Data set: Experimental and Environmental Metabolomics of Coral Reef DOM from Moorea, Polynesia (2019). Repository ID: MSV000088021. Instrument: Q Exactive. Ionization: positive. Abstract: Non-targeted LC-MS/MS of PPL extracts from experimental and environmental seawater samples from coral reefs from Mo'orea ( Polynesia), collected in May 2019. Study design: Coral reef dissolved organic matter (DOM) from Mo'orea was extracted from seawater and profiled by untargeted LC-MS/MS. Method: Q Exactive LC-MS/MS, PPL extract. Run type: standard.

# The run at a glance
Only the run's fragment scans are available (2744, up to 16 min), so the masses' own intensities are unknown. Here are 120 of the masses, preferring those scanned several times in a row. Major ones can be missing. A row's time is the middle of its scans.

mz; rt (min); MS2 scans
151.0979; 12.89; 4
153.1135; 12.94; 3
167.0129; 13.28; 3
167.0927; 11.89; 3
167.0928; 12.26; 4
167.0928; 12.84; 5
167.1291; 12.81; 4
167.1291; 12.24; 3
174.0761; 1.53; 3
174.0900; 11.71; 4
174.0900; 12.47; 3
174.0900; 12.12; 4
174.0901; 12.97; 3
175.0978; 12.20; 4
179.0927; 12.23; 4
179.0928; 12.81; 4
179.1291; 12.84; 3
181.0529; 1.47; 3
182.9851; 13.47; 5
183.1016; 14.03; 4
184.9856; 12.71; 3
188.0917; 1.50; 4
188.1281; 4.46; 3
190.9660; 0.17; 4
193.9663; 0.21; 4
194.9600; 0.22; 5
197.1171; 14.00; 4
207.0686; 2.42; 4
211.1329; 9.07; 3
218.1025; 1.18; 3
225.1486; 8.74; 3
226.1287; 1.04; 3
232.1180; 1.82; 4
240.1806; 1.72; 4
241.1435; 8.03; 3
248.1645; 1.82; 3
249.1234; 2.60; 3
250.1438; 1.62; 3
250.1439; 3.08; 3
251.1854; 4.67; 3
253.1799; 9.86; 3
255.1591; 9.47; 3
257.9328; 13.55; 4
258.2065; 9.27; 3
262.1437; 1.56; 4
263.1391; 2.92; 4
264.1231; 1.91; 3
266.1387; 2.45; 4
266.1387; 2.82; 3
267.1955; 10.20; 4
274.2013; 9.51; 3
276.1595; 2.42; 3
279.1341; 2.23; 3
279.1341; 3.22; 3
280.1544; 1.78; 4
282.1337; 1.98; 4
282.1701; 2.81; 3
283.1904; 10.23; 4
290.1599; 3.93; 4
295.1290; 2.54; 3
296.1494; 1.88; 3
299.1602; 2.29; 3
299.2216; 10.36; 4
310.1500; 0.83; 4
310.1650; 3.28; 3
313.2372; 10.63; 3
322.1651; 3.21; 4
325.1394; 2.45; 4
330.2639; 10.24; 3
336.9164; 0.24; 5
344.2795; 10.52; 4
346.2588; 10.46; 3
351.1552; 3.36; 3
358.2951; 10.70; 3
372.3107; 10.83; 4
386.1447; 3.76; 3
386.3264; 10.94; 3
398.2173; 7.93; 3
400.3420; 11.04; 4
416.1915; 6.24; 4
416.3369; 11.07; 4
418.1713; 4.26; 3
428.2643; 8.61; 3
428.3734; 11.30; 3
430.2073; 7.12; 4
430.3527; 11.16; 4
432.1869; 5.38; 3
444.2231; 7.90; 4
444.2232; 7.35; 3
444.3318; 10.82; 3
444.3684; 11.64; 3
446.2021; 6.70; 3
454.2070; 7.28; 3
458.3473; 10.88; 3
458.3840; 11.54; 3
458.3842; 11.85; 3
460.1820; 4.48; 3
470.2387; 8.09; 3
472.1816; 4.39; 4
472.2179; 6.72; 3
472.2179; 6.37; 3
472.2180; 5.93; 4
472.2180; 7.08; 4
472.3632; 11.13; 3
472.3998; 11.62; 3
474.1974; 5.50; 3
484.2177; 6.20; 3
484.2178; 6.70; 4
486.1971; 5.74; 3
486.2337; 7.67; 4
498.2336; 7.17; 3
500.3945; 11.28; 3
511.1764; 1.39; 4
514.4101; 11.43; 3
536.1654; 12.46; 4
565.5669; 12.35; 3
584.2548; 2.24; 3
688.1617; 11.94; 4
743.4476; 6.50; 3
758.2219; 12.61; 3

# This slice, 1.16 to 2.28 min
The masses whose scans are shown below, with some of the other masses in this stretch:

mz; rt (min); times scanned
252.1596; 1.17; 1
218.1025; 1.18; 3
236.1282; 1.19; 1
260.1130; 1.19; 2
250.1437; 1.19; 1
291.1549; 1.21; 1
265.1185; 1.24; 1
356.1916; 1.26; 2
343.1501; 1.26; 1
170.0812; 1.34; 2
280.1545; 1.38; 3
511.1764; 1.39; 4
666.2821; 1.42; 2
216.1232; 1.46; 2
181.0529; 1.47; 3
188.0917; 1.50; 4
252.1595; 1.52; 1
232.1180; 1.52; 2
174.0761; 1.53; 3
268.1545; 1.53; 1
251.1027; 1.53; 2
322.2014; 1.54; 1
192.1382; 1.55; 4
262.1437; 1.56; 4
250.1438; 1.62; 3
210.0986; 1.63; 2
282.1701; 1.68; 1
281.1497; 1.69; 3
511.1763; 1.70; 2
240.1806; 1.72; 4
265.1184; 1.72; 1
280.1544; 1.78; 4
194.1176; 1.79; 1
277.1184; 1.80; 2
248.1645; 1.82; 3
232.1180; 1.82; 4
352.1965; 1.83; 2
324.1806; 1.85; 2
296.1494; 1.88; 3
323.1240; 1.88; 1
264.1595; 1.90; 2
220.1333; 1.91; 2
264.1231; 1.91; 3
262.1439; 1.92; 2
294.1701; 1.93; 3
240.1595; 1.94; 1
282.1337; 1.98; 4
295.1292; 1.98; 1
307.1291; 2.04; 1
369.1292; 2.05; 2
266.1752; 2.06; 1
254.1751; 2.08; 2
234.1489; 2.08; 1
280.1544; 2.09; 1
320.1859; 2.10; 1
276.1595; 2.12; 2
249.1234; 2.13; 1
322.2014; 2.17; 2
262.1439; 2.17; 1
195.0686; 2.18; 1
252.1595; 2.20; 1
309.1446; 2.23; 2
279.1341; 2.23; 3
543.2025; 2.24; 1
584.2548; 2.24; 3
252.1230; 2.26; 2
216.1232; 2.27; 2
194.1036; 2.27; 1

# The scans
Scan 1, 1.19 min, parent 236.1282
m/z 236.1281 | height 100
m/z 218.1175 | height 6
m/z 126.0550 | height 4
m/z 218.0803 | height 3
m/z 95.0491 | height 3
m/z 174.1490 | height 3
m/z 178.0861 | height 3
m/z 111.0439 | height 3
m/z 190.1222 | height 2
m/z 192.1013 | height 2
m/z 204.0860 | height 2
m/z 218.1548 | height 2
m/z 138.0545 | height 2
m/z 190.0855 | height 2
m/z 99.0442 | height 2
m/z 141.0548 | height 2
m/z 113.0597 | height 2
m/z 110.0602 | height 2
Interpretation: The ion is C13H18NO3+. Estimated probability 1.00.
Peaks:
  95.0491 C6H7O+
  99.0442 C5H7O2+
  110.0602 C6H8NO+
  111.0439 C6H7O2+
  113.0597 C6H9O2+
  126.0550 C6H8NO2+
  138.0545 C7H8NO2+ (loss of C6H10O)
  141.0548 C7H9O3+ (loss of C6H9N)
  178.0861 C10H12NO2+ (loss of C3H6O)
  190.0855 C11H12NO2+ (loss of C2H6O)
  190.1222 C12H16NO+ (loss of CH2O2)
  192.1013 C11H14NO2+ (loss of C2H4O)
  218.1175 C13H16NO2+ (loss of H2O)
  236.1281 precursor

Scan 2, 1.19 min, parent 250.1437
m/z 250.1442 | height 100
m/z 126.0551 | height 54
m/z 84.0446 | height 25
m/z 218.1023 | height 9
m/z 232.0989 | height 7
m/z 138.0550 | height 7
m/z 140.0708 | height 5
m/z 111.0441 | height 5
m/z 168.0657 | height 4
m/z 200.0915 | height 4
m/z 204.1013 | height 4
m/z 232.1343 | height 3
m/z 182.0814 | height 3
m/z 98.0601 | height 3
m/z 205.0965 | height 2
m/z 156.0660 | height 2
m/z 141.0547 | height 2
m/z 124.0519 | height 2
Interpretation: The ion is C14H20NO3+. Estimated probability 1.00.
Peaks:
  84.0446 C4H6NO+
  98.0601 C5H8NO+
  111.0441 C6H7O2+
  126.0551 C6H8NO2+
  138.0550 C7H8NO2+
  140.0708 C7H10NO2+
  141.0547 C7H9O3+
  156.0660 C7H10NO3+ (loss of C7H10)
  168.0657 C8H10NO3+ (loss of C6H10)
  182.0814 C9H12NO3+ (loss of C5H8)
  204.1013 C12H14NO2+ (loss of C2H6O)
  232.1343 C14H18NO2+ (loss of H2O)
  250.1442 precursor

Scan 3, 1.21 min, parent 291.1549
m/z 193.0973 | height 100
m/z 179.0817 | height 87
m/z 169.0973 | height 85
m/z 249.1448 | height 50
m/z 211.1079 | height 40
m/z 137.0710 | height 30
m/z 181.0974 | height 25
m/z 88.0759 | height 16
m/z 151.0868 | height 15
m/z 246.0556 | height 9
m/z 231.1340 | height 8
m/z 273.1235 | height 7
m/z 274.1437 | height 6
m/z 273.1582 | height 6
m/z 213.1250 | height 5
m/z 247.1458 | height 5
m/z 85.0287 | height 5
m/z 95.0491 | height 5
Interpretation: C12H23N2O6+; most likely C12H22N2O6 as [M+H]+. No structure assigned. Estimated probability 0.95.
Peaks:
  85.0287 C4H5O2+
  88.0759 C4H10NO+
  95.0491 C6H7O+
  137.0710 C7H9N2O+
  151.0868 C8H11N2O+
  169.0973 C8H13N2O2+
  179.0817 C9H11N2O2+
  181.0974 C9H13N2O2+
  193.0973 C10H13N2O2+
  211.1079 C10H15N2O3+
  231.1340 C10H19N2O4+ (loss of C2H4O2)
  249.1448 C10H21N2O5+ (loss of C2H2O)

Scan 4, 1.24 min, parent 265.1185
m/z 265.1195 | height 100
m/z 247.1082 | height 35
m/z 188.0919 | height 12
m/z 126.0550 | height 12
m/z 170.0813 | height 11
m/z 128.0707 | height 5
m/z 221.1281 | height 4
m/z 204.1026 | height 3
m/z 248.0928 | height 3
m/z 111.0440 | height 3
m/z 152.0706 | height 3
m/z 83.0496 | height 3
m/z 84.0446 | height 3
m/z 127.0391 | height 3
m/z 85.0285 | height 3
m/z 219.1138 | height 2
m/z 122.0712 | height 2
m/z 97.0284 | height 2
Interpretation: The ion is C13H17N2O4+. Estimated probability 0.99.
Peaks:
  83.0496 C5H7O+
  84.0446 C4H6NO+
  85.0285 C4H5O2+
  97.0284 C5H5O2+
  111.0440 C6H7O2+
  126.0550 C6H8NO2+
  127.0391 C6H7O3+
  128.0707 C6H10NO2+
  152.0706 C8H10NO2+
  170.0813 C8H12NO3+ (loss of C5H5NO)
  188.0919 C8H14NO4+ (loss of C5H3N)
  204.1026 C12H14NO2+ (loss of CH3NO2)
  219.1138 C12H15N2O2+ (loss of CH2O2)
  221.1281 C12H17N2O2+ (loss of CO2)
  247.1082 C13H15N2O3+ (loss of H2O)
  248.0928 C13H14NO4+ (loss of NH3)
  265.1195 precursor

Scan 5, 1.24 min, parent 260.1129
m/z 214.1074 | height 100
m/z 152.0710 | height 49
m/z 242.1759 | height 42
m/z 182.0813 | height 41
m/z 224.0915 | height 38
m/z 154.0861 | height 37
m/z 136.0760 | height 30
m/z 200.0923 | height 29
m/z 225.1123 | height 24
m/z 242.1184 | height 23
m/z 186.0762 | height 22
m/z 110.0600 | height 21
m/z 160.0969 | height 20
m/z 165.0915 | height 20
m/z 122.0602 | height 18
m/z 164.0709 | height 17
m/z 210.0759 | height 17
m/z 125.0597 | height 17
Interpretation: C11H18NO6+; most likely C11H17NO6 as [M+H]+. No structure assigned. Estimated probability 0.92. Likely class: Carboxylic acids and derivatives.
Peaks:
  110.0600 C6H8NO+
  122.0602 C7H8NO+
  125.0597 C7H9O2+
  136.0760 C8H10NO+
  152.0710 C8H10NO2+
  154.0861 C8H12NO2+
  160.0969 C7H14NO3+
  164.0709 C9H10NO2+
  165.0915 C10H13O2+ (loss of CH5NO4)
  182.0813 C9H12NO3+ (loss of C2H6O3)
  186.0762 C8H12NO4+ (loss of C3H6O2)
  200.0923 C9H14NO4+ (loss of C2H4O2)
  210.0759 C10H12NO4+
  214.1074 C10H16NO4+ (loss of CH2O2)
  224.0915 C11H14NO4+ (loss of 2 H2O)

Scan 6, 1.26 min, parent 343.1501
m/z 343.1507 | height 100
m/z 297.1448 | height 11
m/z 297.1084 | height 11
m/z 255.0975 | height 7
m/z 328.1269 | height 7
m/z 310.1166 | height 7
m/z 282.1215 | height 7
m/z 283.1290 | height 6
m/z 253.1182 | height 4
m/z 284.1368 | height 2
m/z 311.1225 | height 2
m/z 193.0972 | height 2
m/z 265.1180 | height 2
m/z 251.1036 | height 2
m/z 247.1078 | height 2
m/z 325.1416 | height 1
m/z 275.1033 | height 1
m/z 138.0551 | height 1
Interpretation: C15H23N2O7+; most likely C15H22N2O7 as [M+H]+. No structure assigned. Estimated probability 0.98. Likely class: Carboxylic acids and derivatives.
Peaks:
  138.0551 C7H8NO2+
  193.0972 C10H13N2O2+
  247.1078 C13H15N2O3+
  251.1036 C12H15N2O4+ (loss of C3H8O3)
  253.1182 C12H17N2O4+ (loss of C3H6O3)
  255.0975 C11H15N2O5+ (loss of C4H8O2)
  265.1180 C13H17N2O4+ (loss of C2H6O3)
  275.1033 C14H15N2O4+
  282.1215 C13H18N2O5+•
  283.1290 C13H19N2O5+ (loss of C2H4O2)
  284.1368 C13H20N2O5+•
  297.1084 C13H17N2O6+ (loss of C2H6O)
  297.1448 C14H21N2O5+ (loss of CH2O2)
  310.1166 C14H18N2O6+•
  328.1269 C14H20N2O7+•
  343.1507 precursor

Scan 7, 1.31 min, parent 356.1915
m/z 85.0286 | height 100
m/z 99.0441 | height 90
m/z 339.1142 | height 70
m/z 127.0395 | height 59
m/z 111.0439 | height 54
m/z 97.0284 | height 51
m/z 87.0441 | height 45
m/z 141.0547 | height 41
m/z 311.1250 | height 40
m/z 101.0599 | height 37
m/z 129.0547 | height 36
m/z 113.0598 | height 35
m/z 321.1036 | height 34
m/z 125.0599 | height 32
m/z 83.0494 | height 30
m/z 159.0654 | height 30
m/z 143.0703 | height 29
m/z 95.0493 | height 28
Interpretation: The ion is C14H30NO9+. Estimated probability 0.97.
Peaks:
  83.0494 C5H7O+
  85.0286 C4H5O2+
  87.0441 C4H7O2+
  95.0493 C6H7O+
  97.0284 C5H5O2+
  99.0441 C5H7O2+
  101.0599 C5H9O2+
  111.0439 C6H7O2+
  113.0598 C6H9O2+
  125.0599 C7H9O2+
  127.0395 C6H7O3+
  129.0547 C6H9O3+
  141.0547 C7H9O3+
  143.0703 C7H11O3+
  159.0654 C7H11O4+

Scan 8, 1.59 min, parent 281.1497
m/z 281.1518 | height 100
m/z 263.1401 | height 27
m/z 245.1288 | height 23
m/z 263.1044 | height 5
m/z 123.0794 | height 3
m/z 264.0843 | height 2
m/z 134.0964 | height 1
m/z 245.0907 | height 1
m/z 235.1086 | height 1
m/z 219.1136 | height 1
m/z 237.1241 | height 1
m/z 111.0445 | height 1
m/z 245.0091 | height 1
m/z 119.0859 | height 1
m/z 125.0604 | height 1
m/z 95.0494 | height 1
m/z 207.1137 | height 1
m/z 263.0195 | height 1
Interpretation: Precursor loses H2O to 263.1401, 2 H2O to 245.1288. Candidate ion formulas, none certain: C14H21N2O4+ 0.87. If right, neutral C14H20N2O4, [M+H]+. Assuming C14H21N2O4+: assigned ions: 263.1401 C14H19N2O3+, 245.1288 C14H17N2O2+, 235.1086 C12H15N2O3+, 219.1136 C12H15N2O2+, 134.0964 C9H12N+.

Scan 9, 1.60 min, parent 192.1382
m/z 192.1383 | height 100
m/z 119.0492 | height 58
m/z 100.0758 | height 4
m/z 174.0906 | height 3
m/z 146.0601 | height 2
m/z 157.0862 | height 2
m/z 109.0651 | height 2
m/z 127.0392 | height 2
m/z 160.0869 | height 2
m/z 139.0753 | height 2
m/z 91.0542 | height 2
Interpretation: The ion is C12H18NO+. Estimated probability 0.98. Likely class: Benzene and substituted derivatives. A better scan would help confirm this.
Peaks:
  100.0758 C5H10NO+ (loss of C7H8)
  119.0492 C8H7O+ (loss of C4H11N)
  192.1383 precursor

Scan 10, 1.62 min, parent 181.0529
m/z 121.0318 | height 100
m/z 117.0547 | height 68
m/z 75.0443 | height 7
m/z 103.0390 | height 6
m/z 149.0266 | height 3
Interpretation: C6H13O4S+; most likely C6H12O4S as [M+H]+. No structure assigned. Estimated probability 0.80.
Peaks:
  75.0443 C3H7O2+
  103.0390 C4H7O3+ (loss of C2H6OS)
  117.0547 C5H9O3+ (loss of CH4OS)
  121.0318 C4H9O2S+ (loss of C2H4O2)

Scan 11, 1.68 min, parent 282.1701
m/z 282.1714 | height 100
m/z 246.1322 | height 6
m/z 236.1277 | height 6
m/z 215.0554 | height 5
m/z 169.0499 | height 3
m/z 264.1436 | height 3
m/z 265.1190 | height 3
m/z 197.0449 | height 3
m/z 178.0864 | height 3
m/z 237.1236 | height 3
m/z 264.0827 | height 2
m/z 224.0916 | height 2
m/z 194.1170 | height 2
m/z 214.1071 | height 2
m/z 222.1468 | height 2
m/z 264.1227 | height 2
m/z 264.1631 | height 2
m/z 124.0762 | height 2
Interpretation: C15H24NO4+; most likely C15H23NO4 as [M+H]+. No structure assigned. Estimated probability 0.75.
Peaks:
  124.0762 C7H10NO+
  169.0499 C8H9O4+
  178.0864 C10H12NO2+
  194.1170 C11H16NO2+ (loss of C4H8O2)
  214.1071 C10H16NO4+ (loss of C5H8)
  224.0916 C11H14NO4+ (loss of C4H10)
  236.1277 C13H18NO3+ (loss of C2H6O)
  282.1714 precursor

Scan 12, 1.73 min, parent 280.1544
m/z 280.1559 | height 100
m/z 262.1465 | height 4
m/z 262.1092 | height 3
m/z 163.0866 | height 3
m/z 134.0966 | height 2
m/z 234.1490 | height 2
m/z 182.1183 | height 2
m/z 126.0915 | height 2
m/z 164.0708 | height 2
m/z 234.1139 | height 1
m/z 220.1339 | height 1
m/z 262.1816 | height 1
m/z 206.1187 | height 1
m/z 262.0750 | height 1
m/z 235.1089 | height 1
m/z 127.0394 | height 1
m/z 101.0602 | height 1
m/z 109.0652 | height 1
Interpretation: The ion is C15H22NO4+. Estimated probability 0.94.
Peaks:
  101.0602 C5H9O2+
  109.0652 C7H9O+
  126.0915 C7H12NO+
  127.0394 C6H7O3+
  134.0966 C9H12N+
  164.0708 C9H10NO2+
  182.1183 C10H16NO2+ (loss of C5H6O2)
  220.1339 C13H18NO2+ (loss of C2H4O2)
  234.1490 C14H20NO2+ (loss of CH2O2)
  280.1559 precursor

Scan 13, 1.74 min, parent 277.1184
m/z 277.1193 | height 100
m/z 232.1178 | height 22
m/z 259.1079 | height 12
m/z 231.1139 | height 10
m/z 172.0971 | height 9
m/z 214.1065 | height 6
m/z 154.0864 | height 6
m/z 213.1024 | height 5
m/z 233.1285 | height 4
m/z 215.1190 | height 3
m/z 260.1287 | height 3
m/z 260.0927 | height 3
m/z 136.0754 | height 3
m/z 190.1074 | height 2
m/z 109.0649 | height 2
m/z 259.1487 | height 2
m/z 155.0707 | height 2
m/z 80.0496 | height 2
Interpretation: C14H17N2O4+; most likely C14H16N2O4 as [M+H]+. No structure assigned. Estimated probability 0.85.
Peaks:
  80.0496 C5H6N+
  109.0649 C7H9O+
  136.0754 C8H10NO+
  154.0864 C8H12NO2+
  155.0707 C8H11O3+
  172.0971 C8H14NO3+
  213.1024 C13H13N2O+ (loss of CH2O2 + H2O)
  215.1190 C13H15N2O+ (loss of CH2O3)
  231.1139 C13H15N2O2+ (loss of CH2O2)
  233.1285 C13H17N2O2+ (loss of CO2)
  259.1079 C14H15N2O3+ (loss of H2O)
  260.0927 C14H14NO4+ (loss of NH3)
  277.1193 precursor

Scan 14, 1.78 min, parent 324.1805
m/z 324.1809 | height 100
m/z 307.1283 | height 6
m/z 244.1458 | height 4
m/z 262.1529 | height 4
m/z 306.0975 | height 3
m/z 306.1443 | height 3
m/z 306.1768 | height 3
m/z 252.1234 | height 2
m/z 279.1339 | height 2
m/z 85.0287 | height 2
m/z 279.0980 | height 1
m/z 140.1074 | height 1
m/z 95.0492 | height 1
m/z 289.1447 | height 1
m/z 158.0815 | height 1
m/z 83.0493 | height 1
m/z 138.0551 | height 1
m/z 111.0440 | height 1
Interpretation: Tentative composition C17H26NO5+. A better scan would help confirm this. Estimated probability 0.83.
Peaks:
  83.0493 C5H7O+
  85.0287 C4H5O2+
  95.0492 C6H7O+
  111.0440 C6H7O2+
  138.0551 C7H8NO2+
  140.1074 C8H14NO+
  158.0815 C7H12NO3+
  244.1458 C16H20O2+•
  252.1234 C13H18NO4+ (loss of C4H8O)
  324.1809 precursor

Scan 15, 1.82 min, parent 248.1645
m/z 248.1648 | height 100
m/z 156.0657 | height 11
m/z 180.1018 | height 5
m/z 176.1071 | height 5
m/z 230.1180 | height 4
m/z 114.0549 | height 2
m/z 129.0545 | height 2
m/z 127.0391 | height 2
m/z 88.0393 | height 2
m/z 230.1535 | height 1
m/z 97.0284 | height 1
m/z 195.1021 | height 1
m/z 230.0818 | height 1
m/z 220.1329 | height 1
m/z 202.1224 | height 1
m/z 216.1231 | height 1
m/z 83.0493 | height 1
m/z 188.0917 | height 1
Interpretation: Tentative composition C15H22NO2+.

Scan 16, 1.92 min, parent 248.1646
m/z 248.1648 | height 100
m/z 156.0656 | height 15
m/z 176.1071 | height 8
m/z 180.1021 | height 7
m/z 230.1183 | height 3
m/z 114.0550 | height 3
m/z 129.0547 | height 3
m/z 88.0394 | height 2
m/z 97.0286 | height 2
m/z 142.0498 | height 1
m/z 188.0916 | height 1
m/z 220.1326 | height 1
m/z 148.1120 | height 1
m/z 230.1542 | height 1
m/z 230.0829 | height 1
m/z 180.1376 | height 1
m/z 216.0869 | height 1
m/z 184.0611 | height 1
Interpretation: Tentative composition C15H22NO2+. Estimated probability 0.89.
Peaks:
  88.0394 C3H6NO2+
  97.0286 C5H5O2+
  114.0550 C5H8NO2+
  148.1120 C10H14N+
  176.1071 C11H14NO+ (loss of C4H8O)
  180.1021 C10H14NO2+ (loss of C5H8)
  180.1376 C11H18NO+ (loss of C4H4O)
  220.1326 C13H18NO2+ (loss of C2H4)
  230.1542 C15H20NO+ (loss of H2O)
  248.1648 precursor

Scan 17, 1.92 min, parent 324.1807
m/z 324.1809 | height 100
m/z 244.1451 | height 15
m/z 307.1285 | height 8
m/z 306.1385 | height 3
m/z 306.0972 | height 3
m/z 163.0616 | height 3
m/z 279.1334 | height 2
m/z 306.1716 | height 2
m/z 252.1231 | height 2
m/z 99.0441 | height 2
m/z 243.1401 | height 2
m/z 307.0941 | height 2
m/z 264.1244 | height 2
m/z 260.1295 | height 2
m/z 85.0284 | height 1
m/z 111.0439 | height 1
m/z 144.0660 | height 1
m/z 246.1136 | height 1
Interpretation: Tentative composition C17H26NO5+. A better scan would help confirm this.

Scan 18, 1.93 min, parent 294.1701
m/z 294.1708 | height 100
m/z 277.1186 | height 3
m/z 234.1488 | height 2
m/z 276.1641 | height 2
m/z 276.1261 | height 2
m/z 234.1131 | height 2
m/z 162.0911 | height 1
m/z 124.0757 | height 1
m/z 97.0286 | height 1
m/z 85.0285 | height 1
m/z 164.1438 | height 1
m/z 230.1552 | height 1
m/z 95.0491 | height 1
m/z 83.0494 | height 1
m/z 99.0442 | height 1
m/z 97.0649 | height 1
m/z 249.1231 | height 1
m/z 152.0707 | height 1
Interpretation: Tentative composition C16H24NO4+. Estimated probability 0.81.
Peaks:
  83.0494 C5H7O+
  85.0285 C4H5O2+
  95.0491 C6H7O+
  97.0286 C5H5O2+
  97.0649 C6H9O+
  99.0442 C5H7O2+
  124.0757 C7H10NO+
  152.0707 C8H10NO2+
  162.0911 C10H12NO+
  164.1438 C11H18N+
  234.1131 C13H16NO3+ (loss of C3H8O)
  234.1488 C14H20NO2+ (loss of C2H4O2)
  294.1708 precursor

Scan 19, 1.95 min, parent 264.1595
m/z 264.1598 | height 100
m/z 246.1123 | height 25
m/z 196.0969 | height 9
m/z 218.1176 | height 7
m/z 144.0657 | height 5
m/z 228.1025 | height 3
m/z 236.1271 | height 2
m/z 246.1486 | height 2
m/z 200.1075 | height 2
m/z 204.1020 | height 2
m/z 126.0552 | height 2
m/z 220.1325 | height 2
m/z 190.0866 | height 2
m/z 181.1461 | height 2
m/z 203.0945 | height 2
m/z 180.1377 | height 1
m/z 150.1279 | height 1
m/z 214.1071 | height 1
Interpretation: Tentative composition C15H22NO3+. A better scan would help confirm this.

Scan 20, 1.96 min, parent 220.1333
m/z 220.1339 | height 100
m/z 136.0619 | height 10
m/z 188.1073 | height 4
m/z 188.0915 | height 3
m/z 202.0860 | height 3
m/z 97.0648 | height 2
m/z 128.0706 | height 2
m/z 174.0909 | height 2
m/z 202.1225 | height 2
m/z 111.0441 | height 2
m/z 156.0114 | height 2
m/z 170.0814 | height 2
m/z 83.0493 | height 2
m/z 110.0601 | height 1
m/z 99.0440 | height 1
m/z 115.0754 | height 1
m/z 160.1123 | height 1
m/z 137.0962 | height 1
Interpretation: Tentative composition C13H18NO2+. Estimated probability 0.79.
Peaks:
  83.0493 C5H7O+
  97.0648 C6H9O+
  99.0440 C5H7O2+
  110.0601 C6H8NO+
  111.0441 C6H7O2+
  115.0754 C6H11O2+
  128.0706 C6H10NO2+ (loss of C7H8)
  137.0962 C9H13O+ (loss of C4H5NO)
  160.1123 C11H14N+ (loss of C2H4O2)
  174.0909 C11H12NO+ (loss of C2H6O)
  188.1073 C12H14NO+ (loss of CH4O)
  202.1225 C13H16NO+ (loss of H2O)
  220.1339 precursor

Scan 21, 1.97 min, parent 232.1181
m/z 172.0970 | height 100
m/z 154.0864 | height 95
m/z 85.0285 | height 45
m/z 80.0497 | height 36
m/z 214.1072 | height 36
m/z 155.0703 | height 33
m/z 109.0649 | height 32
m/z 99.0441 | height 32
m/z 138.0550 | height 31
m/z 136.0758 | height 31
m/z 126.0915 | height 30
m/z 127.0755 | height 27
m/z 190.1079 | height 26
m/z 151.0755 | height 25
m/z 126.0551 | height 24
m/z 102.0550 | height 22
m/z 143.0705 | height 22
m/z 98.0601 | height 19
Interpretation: C10H18NO5+; most likely C10H17NO5 as [M+H]+. No structure assigned. Estimated probability 0.87.
Peaks:
  80.0497 C5H6N+
  85.0285 C4H5O2+
  98.0601 C5H8NO+
  99.0441 C5H7O2+
  102.0550 C4H8NO2+
  109.0649 C7H9O+
  126.0551 C6H8NO2+
  126.0915 C7H12NO+
  127.0755 C7H11O2+
  136.0758 C8H10NO+
  138.0550 C7H8NO2+
  143.0705 C7H11O3+ (loss of C3H7NO2)
  151.0755 C9H11O2+
  154.0864 C8H12NO2+ (loss of C2H6O3)
  155.0703 C8H11O3+ (loss of C2H7NO2)
  172.0970 C8H14NO3+ (loss of C2H4O2)
  190.1079 C8H16NO4+ (loss of C2H2O)
  214.1072 C10H16NO4+ (loss of H2O)

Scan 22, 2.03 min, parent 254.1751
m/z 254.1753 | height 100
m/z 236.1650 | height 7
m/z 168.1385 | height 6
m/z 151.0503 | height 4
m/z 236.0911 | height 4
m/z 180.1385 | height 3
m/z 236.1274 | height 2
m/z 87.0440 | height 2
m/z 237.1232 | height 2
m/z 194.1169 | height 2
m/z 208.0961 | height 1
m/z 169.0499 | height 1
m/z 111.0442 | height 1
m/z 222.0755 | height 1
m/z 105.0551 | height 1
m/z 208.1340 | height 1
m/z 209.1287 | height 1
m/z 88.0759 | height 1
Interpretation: Tentative composition C14H24NO3+. Estimated probability 0.89.
Peaks:
  87.0440 C4H7O2+
  88.0759 C4H10NO+
  105.0551 C4H9O3+
  111.0442 C6H7O2+
  168.1385 C10H18NO+ (loss of C4H6O2)
  180.1385 C11H18NO+ (loss of C3H6O2)
  194.1169 C11H16NO2+ (loss of C3H8O)
  208.1340 C12H18NO2+ (loss of C2H6O)
  236.1650 C14H22NO2+ (loss of H2O)
  254.1753 precursor

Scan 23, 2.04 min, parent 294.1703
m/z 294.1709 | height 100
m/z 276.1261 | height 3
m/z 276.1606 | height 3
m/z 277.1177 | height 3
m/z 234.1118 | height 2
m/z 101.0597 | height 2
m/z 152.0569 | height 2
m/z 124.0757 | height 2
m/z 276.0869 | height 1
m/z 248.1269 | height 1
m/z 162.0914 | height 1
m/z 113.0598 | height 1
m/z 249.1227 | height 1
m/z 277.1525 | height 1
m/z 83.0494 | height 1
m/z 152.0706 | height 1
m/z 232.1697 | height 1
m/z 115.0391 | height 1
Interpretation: Tentative composition C16H24NO4+. Estimated probability 0.54.
Peaks:
  83.0494 C5H7O+
  101.0597 C5H9O2+
  113.0598 C6H9O2+
  115.0391 C5H7O3+
  124.0757 C7H10NO+
  152.0706 C8H10NO2+
  162.0914 C10H12NO+
  232.1697 C15H22NO+ (loss of CH2O3)
  234.1118 C13H16NO3+ (loss of C3H8O)
  294.1709 precursor

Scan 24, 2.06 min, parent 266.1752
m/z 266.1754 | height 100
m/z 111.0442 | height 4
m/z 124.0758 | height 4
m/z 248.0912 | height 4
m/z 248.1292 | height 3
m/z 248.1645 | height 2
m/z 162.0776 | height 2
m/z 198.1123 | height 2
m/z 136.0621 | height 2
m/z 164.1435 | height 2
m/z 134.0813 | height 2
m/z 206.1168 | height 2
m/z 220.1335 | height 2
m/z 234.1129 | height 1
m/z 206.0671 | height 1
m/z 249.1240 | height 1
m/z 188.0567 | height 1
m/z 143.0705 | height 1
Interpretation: C15H24NO3+; most likely C15H23NO3 as [M+H]+. No structure assigned. Estimated probability 0.90.
Peaks:
  111.0442 C6H7O2+
  124.0758 C7H10NO+
  134.0813 C5H12NO3+
  143.0705 C7H11O3+
  164.1435 C11H18N+
  198.1123 C10H16NO3+ (loss of C5H8)
  206.1168 C12H16NO2+ (loss of C3H8O)
  220.1335 C13H18NO2+ (loss of C2H6O)
  248.1645 C15H22NO2+ (loss of H2O)
  266.1754 precursor

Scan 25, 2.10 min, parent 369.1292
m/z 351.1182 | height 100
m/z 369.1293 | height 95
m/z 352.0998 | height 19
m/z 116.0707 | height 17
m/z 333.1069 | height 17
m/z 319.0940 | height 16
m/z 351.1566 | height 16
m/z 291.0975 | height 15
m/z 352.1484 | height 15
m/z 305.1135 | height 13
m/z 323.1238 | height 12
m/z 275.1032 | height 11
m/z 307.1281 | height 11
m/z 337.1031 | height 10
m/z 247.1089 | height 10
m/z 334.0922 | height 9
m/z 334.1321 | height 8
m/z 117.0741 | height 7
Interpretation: C16H21N2O8+; most likely C16H20N2O8 as [M+H]+. No structure assigned. Estimated probability 0.81.
Peaks:
  116.0707 C5H10NO2+
  275.1032 C14H15N2O4+ (loss of C2H6O4)
  291.0975 C14H15N2O5+ (loss of C2H6O3)
  305.1135 C15H17N2O5+ (loss of CH2O2 + H2O)
  307.1281 C15H19N2O5+ (loss of CH2O3)
  323.1238 C15H19N2O6+ (loss of CH2O2)
  334.0922 C16H16NO7+ (loss of H2O + NH3)
  337.1031 C15H17N2O7+ (loss of CH4O)
  351.1182 C16H19N2O7+ (loss of H2O)
  369.1293 precursor

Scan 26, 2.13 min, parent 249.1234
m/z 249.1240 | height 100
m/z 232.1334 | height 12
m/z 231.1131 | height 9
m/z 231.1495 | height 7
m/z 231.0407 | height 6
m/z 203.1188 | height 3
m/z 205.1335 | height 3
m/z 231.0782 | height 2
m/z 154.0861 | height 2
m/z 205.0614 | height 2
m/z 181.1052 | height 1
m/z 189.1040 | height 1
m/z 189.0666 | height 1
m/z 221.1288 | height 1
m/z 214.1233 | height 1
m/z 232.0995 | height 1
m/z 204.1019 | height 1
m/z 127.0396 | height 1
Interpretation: The ion is C13H17N2O3+.

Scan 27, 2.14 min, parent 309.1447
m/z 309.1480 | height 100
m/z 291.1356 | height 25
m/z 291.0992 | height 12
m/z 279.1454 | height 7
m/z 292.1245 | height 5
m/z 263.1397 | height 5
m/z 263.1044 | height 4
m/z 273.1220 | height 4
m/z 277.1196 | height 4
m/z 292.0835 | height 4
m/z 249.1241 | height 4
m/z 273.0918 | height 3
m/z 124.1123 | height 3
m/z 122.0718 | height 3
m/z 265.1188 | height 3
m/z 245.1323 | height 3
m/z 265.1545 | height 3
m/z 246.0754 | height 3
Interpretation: Precursor loses CH4O to 277.1196, CO2 to 265.1545, CH2O2 to 263.1397, C2H4O2 to 249.1241. Fragments with one fitting formula: 124.1123 C8H14N+, 122.0718 C6H8N3+.

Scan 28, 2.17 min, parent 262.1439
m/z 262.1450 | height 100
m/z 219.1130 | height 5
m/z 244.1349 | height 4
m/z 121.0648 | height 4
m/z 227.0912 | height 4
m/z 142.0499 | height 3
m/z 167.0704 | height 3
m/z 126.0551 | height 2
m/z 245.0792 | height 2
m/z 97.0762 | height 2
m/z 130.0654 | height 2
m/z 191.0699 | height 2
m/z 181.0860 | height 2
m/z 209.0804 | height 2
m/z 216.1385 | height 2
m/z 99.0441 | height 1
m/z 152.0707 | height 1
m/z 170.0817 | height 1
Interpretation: Tentative composition C15H20NO3+. Estimated probability 0.75.
Peaks:
  99.0441 C5H7O2+
  121.0648 C8H9O+
  126.0551 C6H8NO2+
  130.0654 C9H8N+
  142.0499 C6H8NO3+
  152.0707 C8H10NO2+
  167.0704 C9H11O3+ (loss of C6H9N)
  170.0817 C8H12NO3+ (loss of C7H8)
  181.0860 C10H13O3+ (loss of C5H7N)
  191.0699 C11H11O3+ (loss of C4H9N)
  216.1385 C14H18NO+ (loss of CH2O2)
  262.1450 precursor

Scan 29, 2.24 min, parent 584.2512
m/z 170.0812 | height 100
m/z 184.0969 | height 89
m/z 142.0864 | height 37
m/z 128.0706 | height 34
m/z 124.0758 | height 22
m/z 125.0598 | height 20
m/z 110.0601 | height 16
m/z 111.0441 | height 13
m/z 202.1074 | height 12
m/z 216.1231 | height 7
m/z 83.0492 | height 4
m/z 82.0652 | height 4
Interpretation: Fragments with one fitting formula: 170.0812 C8H12NO3+, 142.0864 C7H12NO2+, 128.0706 C6H10NO2+, 125.0598 C7H9O2+, 124.0758 C7H10NO+, 111.0441 C6H7O2+, 110.0601 C6H8NO+.

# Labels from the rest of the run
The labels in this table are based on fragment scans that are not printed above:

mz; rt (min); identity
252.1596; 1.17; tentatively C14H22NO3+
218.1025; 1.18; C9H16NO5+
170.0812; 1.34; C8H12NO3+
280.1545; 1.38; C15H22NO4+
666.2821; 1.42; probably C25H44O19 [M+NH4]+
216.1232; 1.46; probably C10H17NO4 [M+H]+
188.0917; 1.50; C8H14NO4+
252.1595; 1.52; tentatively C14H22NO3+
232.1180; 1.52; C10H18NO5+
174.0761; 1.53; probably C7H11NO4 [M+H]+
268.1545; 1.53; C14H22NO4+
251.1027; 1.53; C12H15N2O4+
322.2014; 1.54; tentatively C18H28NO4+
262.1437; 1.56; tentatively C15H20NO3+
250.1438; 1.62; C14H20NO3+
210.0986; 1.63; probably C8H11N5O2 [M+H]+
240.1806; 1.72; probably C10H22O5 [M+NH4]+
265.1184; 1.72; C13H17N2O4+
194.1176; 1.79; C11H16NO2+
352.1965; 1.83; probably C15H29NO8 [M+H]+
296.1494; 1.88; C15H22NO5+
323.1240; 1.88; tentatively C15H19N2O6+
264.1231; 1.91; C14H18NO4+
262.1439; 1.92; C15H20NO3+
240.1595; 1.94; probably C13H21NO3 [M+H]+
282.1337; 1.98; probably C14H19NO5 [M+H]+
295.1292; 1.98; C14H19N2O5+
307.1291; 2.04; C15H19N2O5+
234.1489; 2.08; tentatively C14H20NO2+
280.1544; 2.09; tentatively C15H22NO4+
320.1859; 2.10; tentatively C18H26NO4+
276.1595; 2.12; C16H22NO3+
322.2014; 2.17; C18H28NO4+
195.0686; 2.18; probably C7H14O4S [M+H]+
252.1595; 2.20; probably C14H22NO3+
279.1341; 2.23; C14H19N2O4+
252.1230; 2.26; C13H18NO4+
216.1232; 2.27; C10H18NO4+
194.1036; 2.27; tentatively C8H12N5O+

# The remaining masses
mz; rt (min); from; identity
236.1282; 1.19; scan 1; C13H18NO3+
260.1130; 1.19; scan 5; probably C11H17NO6 [M+H]+
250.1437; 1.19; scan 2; C14H20NO3+
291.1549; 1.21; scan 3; probably C12H22N2O6 [M+H]+
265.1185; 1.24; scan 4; C13H17N2O4+
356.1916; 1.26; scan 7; C14H30NO9+
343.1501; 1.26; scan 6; probably C15H22N2O7 [M+H]+
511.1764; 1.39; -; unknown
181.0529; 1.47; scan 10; probably C6H12O4S [M+H]+
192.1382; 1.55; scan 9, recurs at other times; probably C12H18NO+ (perhaps background, or a peak's tail)
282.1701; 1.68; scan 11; probably C15H23NO4 [M+H]+
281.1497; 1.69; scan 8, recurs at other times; unknown (perhaps background, or a peak's tail)
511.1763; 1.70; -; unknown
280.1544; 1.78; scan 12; C15H22NO4+
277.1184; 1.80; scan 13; probably C14H16N2O4 [M+H]+
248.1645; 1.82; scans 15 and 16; tentatively C15H22NO2+
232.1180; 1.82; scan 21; probably C10H17NO5 [M+H]+
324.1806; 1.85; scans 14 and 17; tentatively C17H26NO5+
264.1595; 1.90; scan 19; tentatively C15H22NO3+
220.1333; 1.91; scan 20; tentatively C13H18NO2+
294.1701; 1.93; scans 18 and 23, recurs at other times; tentatively C16H24NO4+ (perhaps background, or a peak's tail)
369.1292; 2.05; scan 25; probably C16H20N2O8 [M+H]+
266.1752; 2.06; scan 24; probably C15H23NO3 [M+H]+
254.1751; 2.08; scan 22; tentatively C14H24NO3+
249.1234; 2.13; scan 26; probably C13H17N2O3+
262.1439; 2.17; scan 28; tentatively C15H20NO3+
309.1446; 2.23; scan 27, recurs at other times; unknown (perhaps background, or a peak's tail)
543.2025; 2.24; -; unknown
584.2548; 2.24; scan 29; unknown